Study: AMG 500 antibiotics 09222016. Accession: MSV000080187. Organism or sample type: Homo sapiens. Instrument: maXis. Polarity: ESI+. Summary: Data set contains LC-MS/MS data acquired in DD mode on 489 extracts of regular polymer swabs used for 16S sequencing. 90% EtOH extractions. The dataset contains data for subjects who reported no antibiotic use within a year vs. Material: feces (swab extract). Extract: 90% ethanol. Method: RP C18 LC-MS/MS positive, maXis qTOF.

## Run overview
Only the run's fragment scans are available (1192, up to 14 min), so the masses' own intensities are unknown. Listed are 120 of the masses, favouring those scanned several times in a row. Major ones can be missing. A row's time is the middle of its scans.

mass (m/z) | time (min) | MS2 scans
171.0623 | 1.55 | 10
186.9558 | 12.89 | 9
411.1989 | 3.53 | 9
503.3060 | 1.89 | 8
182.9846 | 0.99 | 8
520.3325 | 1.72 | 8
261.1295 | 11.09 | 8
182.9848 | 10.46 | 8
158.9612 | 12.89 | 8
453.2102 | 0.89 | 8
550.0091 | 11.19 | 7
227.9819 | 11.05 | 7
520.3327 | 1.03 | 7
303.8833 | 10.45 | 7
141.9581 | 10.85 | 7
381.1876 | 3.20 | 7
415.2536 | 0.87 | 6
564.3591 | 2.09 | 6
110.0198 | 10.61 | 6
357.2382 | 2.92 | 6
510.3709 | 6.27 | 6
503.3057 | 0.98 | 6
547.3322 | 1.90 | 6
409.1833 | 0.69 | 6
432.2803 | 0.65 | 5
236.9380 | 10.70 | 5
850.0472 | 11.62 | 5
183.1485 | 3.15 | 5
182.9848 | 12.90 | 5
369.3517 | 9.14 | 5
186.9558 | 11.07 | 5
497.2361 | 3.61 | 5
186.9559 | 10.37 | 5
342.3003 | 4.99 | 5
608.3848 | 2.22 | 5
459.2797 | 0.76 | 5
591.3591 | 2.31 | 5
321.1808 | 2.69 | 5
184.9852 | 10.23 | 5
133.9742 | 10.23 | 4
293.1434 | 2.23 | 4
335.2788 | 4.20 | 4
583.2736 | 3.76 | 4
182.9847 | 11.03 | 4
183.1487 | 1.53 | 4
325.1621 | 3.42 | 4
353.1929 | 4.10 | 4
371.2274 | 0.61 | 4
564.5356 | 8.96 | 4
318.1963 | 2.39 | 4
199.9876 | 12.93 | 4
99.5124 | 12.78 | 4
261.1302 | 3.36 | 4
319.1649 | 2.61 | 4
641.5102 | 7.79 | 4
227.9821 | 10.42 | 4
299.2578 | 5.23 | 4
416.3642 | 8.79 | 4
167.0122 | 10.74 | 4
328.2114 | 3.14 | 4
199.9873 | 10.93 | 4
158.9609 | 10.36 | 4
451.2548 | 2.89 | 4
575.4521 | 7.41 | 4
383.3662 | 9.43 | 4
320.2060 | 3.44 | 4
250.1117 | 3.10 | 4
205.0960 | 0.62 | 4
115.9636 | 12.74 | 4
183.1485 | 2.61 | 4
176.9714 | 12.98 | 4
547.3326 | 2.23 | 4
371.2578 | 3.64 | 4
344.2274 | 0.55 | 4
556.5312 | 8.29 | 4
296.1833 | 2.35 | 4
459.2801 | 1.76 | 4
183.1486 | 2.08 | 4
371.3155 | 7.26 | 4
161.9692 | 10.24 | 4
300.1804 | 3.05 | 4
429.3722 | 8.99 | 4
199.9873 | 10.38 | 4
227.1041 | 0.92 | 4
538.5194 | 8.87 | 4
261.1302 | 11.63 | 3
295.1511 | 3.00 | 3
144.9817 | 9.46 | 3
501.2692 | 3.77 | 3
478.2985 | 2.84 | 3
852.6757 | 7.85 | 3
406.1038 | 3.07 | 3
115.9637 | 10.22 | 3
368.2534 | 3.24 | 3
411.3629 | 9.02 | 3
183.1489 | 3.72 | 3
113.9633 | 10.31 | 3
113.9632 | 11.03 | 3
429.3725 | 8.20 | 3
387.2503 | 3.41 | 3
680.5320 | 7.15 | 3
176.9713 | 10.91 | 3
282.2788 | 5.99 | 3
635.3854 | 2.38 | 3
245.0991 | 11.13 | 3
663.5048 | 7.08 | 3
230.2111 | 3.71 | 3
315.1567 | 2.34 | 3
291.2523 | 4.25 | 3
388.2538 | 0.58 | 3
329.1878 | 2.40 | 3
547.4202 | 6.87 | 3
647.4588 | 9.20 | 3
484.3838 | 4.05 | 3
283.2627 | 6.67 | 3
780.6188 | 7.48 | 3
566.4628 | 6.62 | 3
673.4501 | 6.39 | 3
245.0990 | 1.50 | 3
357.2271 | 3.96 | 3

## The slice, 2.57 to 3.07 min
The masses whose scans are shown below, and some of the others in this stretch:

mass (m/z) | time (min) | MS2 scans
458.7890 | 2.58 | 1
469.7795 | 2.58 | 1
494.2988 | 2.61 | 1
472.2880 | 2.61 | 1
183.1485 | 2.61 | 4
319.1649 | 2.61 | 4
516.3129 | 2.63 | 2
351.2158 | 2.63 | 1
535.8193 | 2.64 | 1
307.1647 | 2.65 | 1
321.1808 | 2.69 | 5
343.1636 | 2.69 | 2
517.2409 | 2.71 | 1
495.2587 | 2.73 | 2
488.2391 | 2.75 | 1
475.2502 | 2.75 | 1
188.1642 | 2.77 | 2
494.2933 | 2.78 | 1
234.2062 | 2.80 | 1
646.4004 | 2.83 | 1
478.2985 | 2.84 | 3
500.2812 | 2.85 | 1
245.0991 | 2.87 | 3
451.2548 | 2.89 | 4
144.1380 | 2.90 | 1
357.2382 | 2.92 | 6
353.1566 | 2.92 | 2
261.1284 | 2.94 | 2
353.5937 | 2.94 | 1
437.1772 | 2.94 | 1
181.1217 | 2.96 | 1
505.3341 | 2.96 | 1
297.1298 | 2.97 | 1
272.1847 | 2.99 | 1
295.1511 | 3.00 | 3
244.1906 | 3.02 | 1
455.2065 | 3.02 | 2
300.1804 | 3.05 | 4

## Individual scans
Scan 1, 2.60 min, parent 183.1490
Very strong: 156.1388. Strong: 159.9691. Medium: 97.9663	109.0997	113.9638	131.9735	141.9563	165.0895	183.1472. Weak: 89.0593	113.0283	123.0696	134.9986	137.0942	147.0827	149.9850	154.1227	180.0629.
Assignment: Composition C10H19N2O+; not identified further. A better scan would help confirm this.

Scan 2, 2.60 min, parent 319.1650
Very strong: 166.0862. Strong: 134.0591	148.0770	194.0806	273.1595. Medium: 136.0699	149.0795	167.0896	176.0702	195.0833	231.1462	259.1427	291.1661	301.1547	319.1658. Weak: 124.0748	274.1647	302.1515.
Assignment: C17H23N2O4+; most likely C17H22N2O4 as [M+H]+. No structure assigned.
Peak formulas, by exact mass: 124.0748 = C7H10NO+; 134.0591 = C8H8NO+; 166.0862 = C9H12NO2+; 176.0702 = C10H10NO2+; 194.0806 = C10H12NO3+; 259.1427 = C15H19N2O2+ (loss of C2H4O2); 273.1595 = C16H21N2O2+ (loss of CH2O2); 301.1547 = C17H21N2O3+ (loss of H2O); 319.1658 = C17H23N2O4+ precursor

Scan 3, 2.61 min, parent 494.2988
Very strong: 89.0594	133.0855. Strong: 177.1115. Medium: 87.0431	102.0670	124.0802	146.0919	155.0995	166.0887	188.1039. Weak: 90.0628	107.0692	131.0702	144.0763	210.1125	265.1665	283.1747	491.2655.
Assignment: By mass alone: 146.0919 C5H12N3O2+, 144.0763 C5H10N3O2+, 133.0855 C6H13O3+, 131.0702 C6H11O3+, 89.0594 C4H9O2+, 87.0431 C4H7O2+. Commonly read as 133.0855 (polyethylene glycol unit), 89.0594 (polyethylene glycol unit), though other structures fit. Formula: undetermined. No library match.

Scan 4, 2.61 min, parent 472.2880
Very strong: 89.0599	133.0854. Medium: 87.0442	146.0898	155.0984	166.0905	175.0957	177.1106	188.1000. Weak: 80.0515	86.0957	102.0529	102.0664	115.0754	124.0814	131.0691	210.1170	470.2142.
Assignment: By mass alone: 133.0854 C6H13O3+, 89.0599 C4H9O2+, 87.0442 C4H7O2+, 86.0957 C5H12N+. Commonly read as 133.0854 (polyethylene glycol unit), 89.0599 (polyethylene glycol unit), though other structures fit. Formula: undetermined. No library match.

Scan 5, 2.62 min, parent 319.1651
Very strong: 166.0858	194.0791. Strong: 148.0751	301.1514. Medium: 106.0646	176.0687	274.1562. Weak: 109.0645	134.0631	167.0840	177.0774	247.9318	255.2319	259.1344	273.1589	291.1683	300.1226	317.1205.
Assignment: C17H23N2O4+; most likely C17H22N2O4 as [M+H]+. No structure assigned.
Peak formulas, by exact mass: 106.0646 = C7H8N+; 109.0645 = C7H9O+; 148.0751 = C9H10NO+; 166.0858 = C9H12NO2+; 273.1589 = C16H21N2O2+ (loss of CH2O2); 291.1683 = C16H23N2O3+ (loss of CO)

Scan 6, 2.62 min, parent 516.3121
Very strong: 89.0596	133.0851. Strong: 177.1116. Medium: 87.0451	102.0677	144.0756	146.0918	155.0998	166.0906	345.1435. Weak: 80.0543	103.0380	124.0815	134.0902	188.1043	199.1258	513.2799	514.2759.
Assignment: By mass alone: 146.0918 C5H12N3O2+, 144.0756 C5H10N3O2+, 103.0380 C4H7O3+, 89.0596 C4H9O2+. Commonly read as 89.0596 (polyethylene glycol unit), though other structures fit. Formula: undetermined. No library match.

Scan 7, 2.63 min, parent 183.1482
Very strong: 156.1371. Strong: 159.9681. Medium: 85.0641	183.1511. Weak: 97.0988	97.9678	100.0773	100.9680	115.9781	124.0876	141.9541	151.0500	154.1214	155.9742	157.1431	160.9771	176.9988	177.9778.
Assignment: C10H19N2O+; most likely C10H18N2O as [M+H]+. No structure assigned.
Candidates for C10H18N2O [M+H]+, with the chance of each: 2-methyl-2-(oxolan-2-ylmethylamino)butanenitrile, CCC(C)(C#N)NCC1CCCO1 0.04; 2-(oxolan-2-ylmethylamino)pentanenitrile, CCCC(C#N)NCC1CCCO1 0.03; CN(CC1CCCO1)C(C)(C)C#N 0.03; other 0.90
Peak formulas, by exact mass: 85.0641 = C5H9O+ (loss of C5H10N2); 154.1214 = C9H16NO+ (loss of CH3N); 156.1371 = C9H18NO+ (loss of HCN)

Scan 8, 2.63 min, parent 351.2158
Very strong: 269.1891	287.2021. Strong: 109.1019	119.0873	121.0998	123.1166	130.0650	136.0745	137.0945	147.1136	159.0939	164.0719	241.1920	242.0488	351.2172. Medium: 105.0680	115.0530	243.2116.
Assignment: By mass alone: 130.0650 C9H8N+, 123.1166 C9H15+. Commonly read as 130.0650 (indole methylene), though other structures fit. Formula: undetermined. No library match.

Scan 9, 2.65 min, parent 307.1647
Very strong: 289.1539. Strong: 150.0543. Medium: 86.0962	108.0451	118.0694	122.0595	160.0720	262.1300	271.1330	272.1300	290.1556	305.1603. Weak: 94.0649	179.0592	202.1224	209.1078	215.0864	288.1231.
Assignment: C16H23N2O4+; most likely C16H22N2O4 as [M+H]+. No structure assigned.
Peak formulas, by exact mass: 86.0962 = C5H12N+; 94.0649 = C6H8N+; 108.0451 = C6H6NO+; 122.0595 = C7H8NO+; 150.0543 = C8H8NO2+; 202.1224 = C13H16NO+; 209.1078 = C14H13N2+; 262.1300 = C14H18N2O3+•; 289.1539 = C16H21N2O3+ (loss of H2O)

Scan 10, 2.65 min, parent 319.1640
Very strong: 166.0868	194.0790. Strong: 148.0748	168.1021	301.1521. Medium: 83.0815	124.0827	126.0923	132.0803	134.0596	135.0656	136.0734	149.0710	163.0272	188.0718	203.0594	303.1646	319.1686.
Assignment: Best ion formula, uncertain: C17H23N2O4+. A better scan would help confirm this.
Peak formulas, by exact mass: 132.0803 = C9H10N+; 134.0596 = C8H8NO+; 135.0656 = C5H11O4+; 148.0748 = C9H10NO+; 149.0710 = C8H9N2O+; 166.0868 = C9H12NO2+; 168.1021 = C9H14NO2+

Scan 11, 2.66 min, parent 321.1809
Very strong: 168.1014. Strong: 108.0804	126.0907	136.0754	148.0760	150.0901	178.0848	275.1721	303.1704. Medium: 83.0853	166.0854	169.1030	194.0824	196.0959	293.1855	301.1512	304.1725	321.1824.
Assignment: C17H25N2O4+; most likely C17H24N2O4 as [M+H]+. No structure assigned.
Peak formulas, by exact mass: 83.0853 = C6H11+; 108.0804 = C7H10N+; 126.0907 = C7H12NO+; 136.0754 = C8H10NO+; 148.0760 = C9H10NO+; 150.0901 = C9H12NO+; 166.0854 = C9H12NO2+; 168.1014 = C9H14NO2+; 178.0848 = C10H12NO2+; 196.0959 = C10H14NO3+; 293.1855 = C16H25N2O3+ (loss of CO); 303.1704 = C17H23N2O3+ (loss of H2O); 321.1824 = C17H25N2O4+ precursor

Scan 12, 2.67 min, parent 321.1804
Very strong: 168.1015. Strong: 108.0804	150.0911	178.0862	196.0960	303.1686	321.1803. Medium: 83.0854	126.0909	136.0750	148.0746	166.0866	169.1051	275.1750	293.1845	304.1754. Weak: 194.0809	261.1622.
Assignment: C17H25N2O4+; most likely C17H24N2O4 as [M+H]+. No structure assigned.
Peak formulas, by exact mass: 83.0854 = C6H11+; 108.0804 = C7H10N+; 126.0909 = C7H12NO+; 136.0750 = C8H10NO+; 148.0746 = C9H10NO+; 150.0911 = C9H12NO+; 166.0866 = C9H12NO2+; 168.1015 = C9H14NO2+; 178.0862 = C10H12NO2+; 194.0809 = C10H12NO3+; 196.0960 = C10H14NO3+; 275.1750 = C16H23N2O2+ (loss of CH2O2); 293.1845 = C16H25N2O3+ (loss of CO); 303.1686 = C17H23N2O3+ (loss of H2O); 321.1803 = C17H25N2O4+ precursor

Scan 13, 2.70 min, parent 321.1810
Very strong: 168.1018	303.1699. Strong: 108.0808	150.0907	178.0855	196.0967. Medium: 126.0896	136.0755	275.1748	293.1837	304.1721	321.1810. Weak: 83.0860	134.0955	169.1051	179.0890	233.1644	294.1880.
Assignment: C17H25N2O4+; most likely C17H24N2O4 as [M+H]+. No structure assigned.
Peak formulas, by exact mass: 83.0860 = C6H11+; 108.0808 = C7H10N+; 134.0955 = C9H12N+; 136.0755 = C8H10NO+; 150.0907 = C9H12NO+; 168.1018 = C9H14NO2+; 178.0855 = C10H12NO2+; 196.0967 = C10H14NO3+; 233.1644 = C14H21N2O+ (loss of C3H4O3); 275.1748 = C16H23N2O2+ (loss of CH2O2); 293.1837 = C16H25N2O3+ (loss of CO); 303.1699 = C17H23N2O3+ (loss of H2O); 321.1810 = C17H25N2O4+ precursor

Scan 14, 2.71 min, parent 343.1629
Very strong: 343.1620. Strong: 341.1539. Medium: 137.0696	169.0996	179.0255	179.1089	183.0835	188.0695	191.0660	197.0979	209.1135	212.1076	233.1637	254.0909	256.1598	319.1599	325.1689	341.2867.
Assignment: Appears at about the same time as scan 11, and together they fit one molecule, C17H24N2O4, as [M+H]+ there and [M+Na]+ here. The ion is then C17H24N2NaO4+.

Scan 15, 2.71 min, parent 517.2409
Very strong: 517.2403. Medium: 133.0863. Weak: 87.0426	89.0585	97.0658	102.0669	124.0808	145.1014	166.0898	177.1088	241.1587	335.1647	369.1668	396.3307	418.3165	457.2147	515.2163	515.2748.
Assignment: Best ion formula, uncertain: C26H38NaO9+. This ion alone may not settle the call.

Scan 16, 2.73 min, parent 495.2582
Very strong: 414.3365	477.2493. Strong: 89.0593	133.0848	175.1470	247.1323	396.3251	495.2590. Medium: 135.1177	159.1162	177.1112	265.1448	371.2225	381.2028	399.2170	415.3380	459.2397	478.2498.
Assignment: C26H39O9+; most likely C26H38O9 as [M+H]+. No structure assigned.
Peak formulas, by exact mass: 89.0593 = C4H9O2+; 133.0848 = C6H13O3+; 159.1162 = C12H15+; 175.1470 = C13H19+; 177.1112 = C8H17O4+; 247.1323 = C15H19O3+; 399.2170 = C24H31O5+; 477.2493 = C26H37O8+ (loss of H2O); 495.2590 = C26H39O9+ precursor

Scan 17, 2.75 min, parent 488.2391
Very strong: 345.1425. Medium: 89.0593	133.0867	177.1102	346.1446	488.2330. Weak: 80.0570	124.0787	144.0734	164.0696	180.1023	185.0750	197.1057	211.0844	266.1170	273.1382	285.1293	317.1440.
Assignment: Composition C25H34N3O7+; not identified further. A better scan would help confirm this.
Peak formulas, by exact mass: 164.0696 = C9H10NO2+; 180.1023 = C10H14NO2+; 266.1170 = C17H16NO2+; 345.1425 = C18H21N2O5+; 488.2330 = C25H34N3O7+ precursor

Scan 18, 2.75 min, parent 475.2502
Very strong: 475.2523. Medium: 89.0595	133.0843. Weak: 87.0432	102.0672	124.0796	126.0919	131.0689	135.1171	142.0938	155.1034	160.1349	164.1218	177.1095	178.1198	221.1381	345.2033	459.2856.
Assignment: Best ion formula, uncertain: C21H40NaO10+. This ion alone may not settle the call.

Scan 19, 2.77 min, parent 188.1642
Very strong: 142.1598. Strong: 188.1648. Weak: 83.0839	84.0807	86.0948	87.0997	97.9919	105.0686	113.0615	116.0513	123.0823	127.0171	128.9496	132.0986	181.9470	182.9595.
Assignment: Composition C10H22NO2+; not identified further. A better scan would help confirm this.

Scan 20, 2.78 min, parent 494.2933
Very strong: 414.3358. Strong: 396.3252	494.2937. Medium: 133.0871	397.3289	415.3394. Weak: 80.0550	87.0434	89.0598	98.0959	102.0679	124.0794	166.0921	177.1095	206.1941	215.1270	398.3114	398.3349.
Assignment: C27H44NO5S+; most likely C27H43NO5S as [M+H]+. No structure assigned.
Peak formulas, by exact mass: 215.1270 = C11H19O4+; 396.3252 = C27H42NO+ (loss of H2O4S); 414.3358 = C27H44NO2+ (loss of SO3); 494.2937 = C27H44NO5S+ precursor

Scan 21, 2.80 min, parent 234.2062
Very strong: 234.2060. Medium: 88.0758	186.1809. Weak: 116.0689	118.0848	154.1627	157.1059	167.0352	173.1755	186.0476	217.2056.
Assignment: Best ion formula, uncertain: C12H28NO3+.

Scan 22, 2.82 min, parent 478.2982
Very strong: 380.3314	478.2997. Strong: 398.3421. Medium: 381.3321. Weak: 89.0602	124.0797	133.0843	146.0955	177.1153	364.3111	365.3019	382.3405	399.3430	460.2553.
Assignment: Best ion formula, uncertain: C27H44NO4S+. Class: Steroids and steroid derivatives.
Peak formulas, by exact mass: 380.3314 = C27H42N+ (loss of H2O4S); 398.3421 = C27H44NO+ (loss of SO3); 478.2997 = C27H44NO4S+ precursor

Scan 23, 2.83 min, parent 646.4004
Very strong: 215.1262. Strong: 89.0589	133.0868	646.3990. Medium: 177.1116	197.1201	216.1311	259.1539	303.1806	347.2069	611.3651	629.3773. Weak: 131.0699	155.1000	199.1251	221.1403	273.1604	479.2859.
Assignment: C29H60NO14+; most likely C29H56O14 as [M+NH4]+. No structure assigned.
Candidates for C29H56O14 [M+NH4]+, with the chance of each: O=C(O)CCCCCCCC(=O)OCCOCCOCCOCCOCCOCCOCCOCCOCCOCCO (in silico) 0.18; other 0.82
Peak formulas, by exact mass: 89.0589 = C4H9O2+; 131.0699 = C6H11O3+; 177.1116 = C8H17O4+; 197.1201 = C14H15N+•; 215.1262 = C11H19O4+; 259.1539 = C13H23O5+; 303.1806 = C15H27O6+; 347.2069 = C17H31O7+; 646.3990 = C29H60NO14+ precursor

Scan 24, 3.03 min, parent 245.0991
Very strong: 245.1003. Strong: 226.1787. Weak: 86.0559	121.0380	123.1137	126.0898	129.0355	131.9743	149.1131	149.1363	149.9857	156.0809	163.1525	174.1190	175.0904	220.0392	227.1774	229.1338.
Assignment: Formula: undetermined. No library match.

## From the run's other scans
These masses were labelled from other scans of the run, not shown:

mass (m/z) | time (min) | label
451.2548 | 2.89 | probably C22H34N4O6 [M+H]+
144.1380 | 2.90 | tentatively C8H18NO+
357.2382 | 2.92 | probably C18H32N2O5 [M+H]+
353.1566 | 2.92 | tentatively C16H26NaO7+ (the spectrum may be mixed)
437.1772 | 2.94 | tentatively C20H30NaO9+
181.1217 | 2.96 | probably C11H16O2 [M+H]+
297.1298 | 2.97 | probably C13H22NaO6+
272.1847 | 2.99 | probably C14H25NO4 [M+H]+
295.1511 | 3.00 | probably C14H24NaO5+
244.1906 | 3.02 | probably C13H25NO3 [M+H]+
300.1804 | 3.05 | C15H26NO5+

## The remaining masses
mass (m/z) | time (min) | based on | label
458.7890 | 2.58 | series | probably an ethoxylated polymer, one of a series with steps of C2H4O
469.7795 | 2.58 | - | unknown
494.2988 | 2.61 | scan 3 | unknown
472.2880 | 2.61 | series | probably an ethoxylated polymer, one of a series with steps of C2H4O
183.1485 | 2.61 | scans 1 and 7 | probably C10H18N2O [M+H]+
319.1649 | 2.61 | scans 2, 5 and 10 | probably C17H22N2O4 [M+H]+
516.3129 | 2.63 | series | probably an ethoxylated polymer, one of a series with steps of C2H4O
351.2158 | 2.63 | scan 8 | unknown
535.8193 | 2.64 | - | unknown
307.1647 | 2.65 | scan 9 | probably C16H22N2O4 [M+H]+
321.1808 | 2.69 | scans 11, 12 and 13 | probably C17H24N2O4 [M+H]+
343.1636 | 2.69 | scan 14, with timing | probably [M+Na]+ of the molecule that gives 321.1808 (C17H24N2O4)
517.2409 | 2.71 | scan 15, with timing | probably [M+Na]+ of the molecule that gives 495.2587 (C26H38O9)
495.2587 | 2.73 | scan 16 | probably C26H38O9 [M+H]+
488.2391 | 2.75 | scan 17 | probably C25H34N3O7+
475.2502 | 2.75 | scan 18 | tentatively C21H40NaO10+
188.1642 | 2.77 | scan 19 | probably C10H22NO2+
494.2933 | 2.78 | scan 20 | probably C27H43NO5S [M+H]+
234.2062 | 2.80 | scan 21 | tentatively C12H28NO3+
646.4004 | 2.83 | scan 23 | probably C29H56O14 [M+NH4]+
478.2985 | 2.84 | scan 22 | tentatively C27H44NO4S+
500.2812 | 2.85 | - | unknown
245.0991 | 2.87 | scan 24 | unknown
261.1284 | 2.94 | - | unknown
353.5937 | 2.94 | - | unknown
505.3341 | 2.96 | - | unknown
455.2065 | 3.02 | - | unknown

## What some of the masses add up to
- At 2.69 min, 2 masses probably come from one molecule, C17H24N2O4: 321.1808 [M+H]+ and 343.1636 [M+Na]+.
- At 2.73 min, 2 masses probably come from one molecule, C26H38O9: 495.2587 [M+H]+ and 517.2409 [M+Na]+.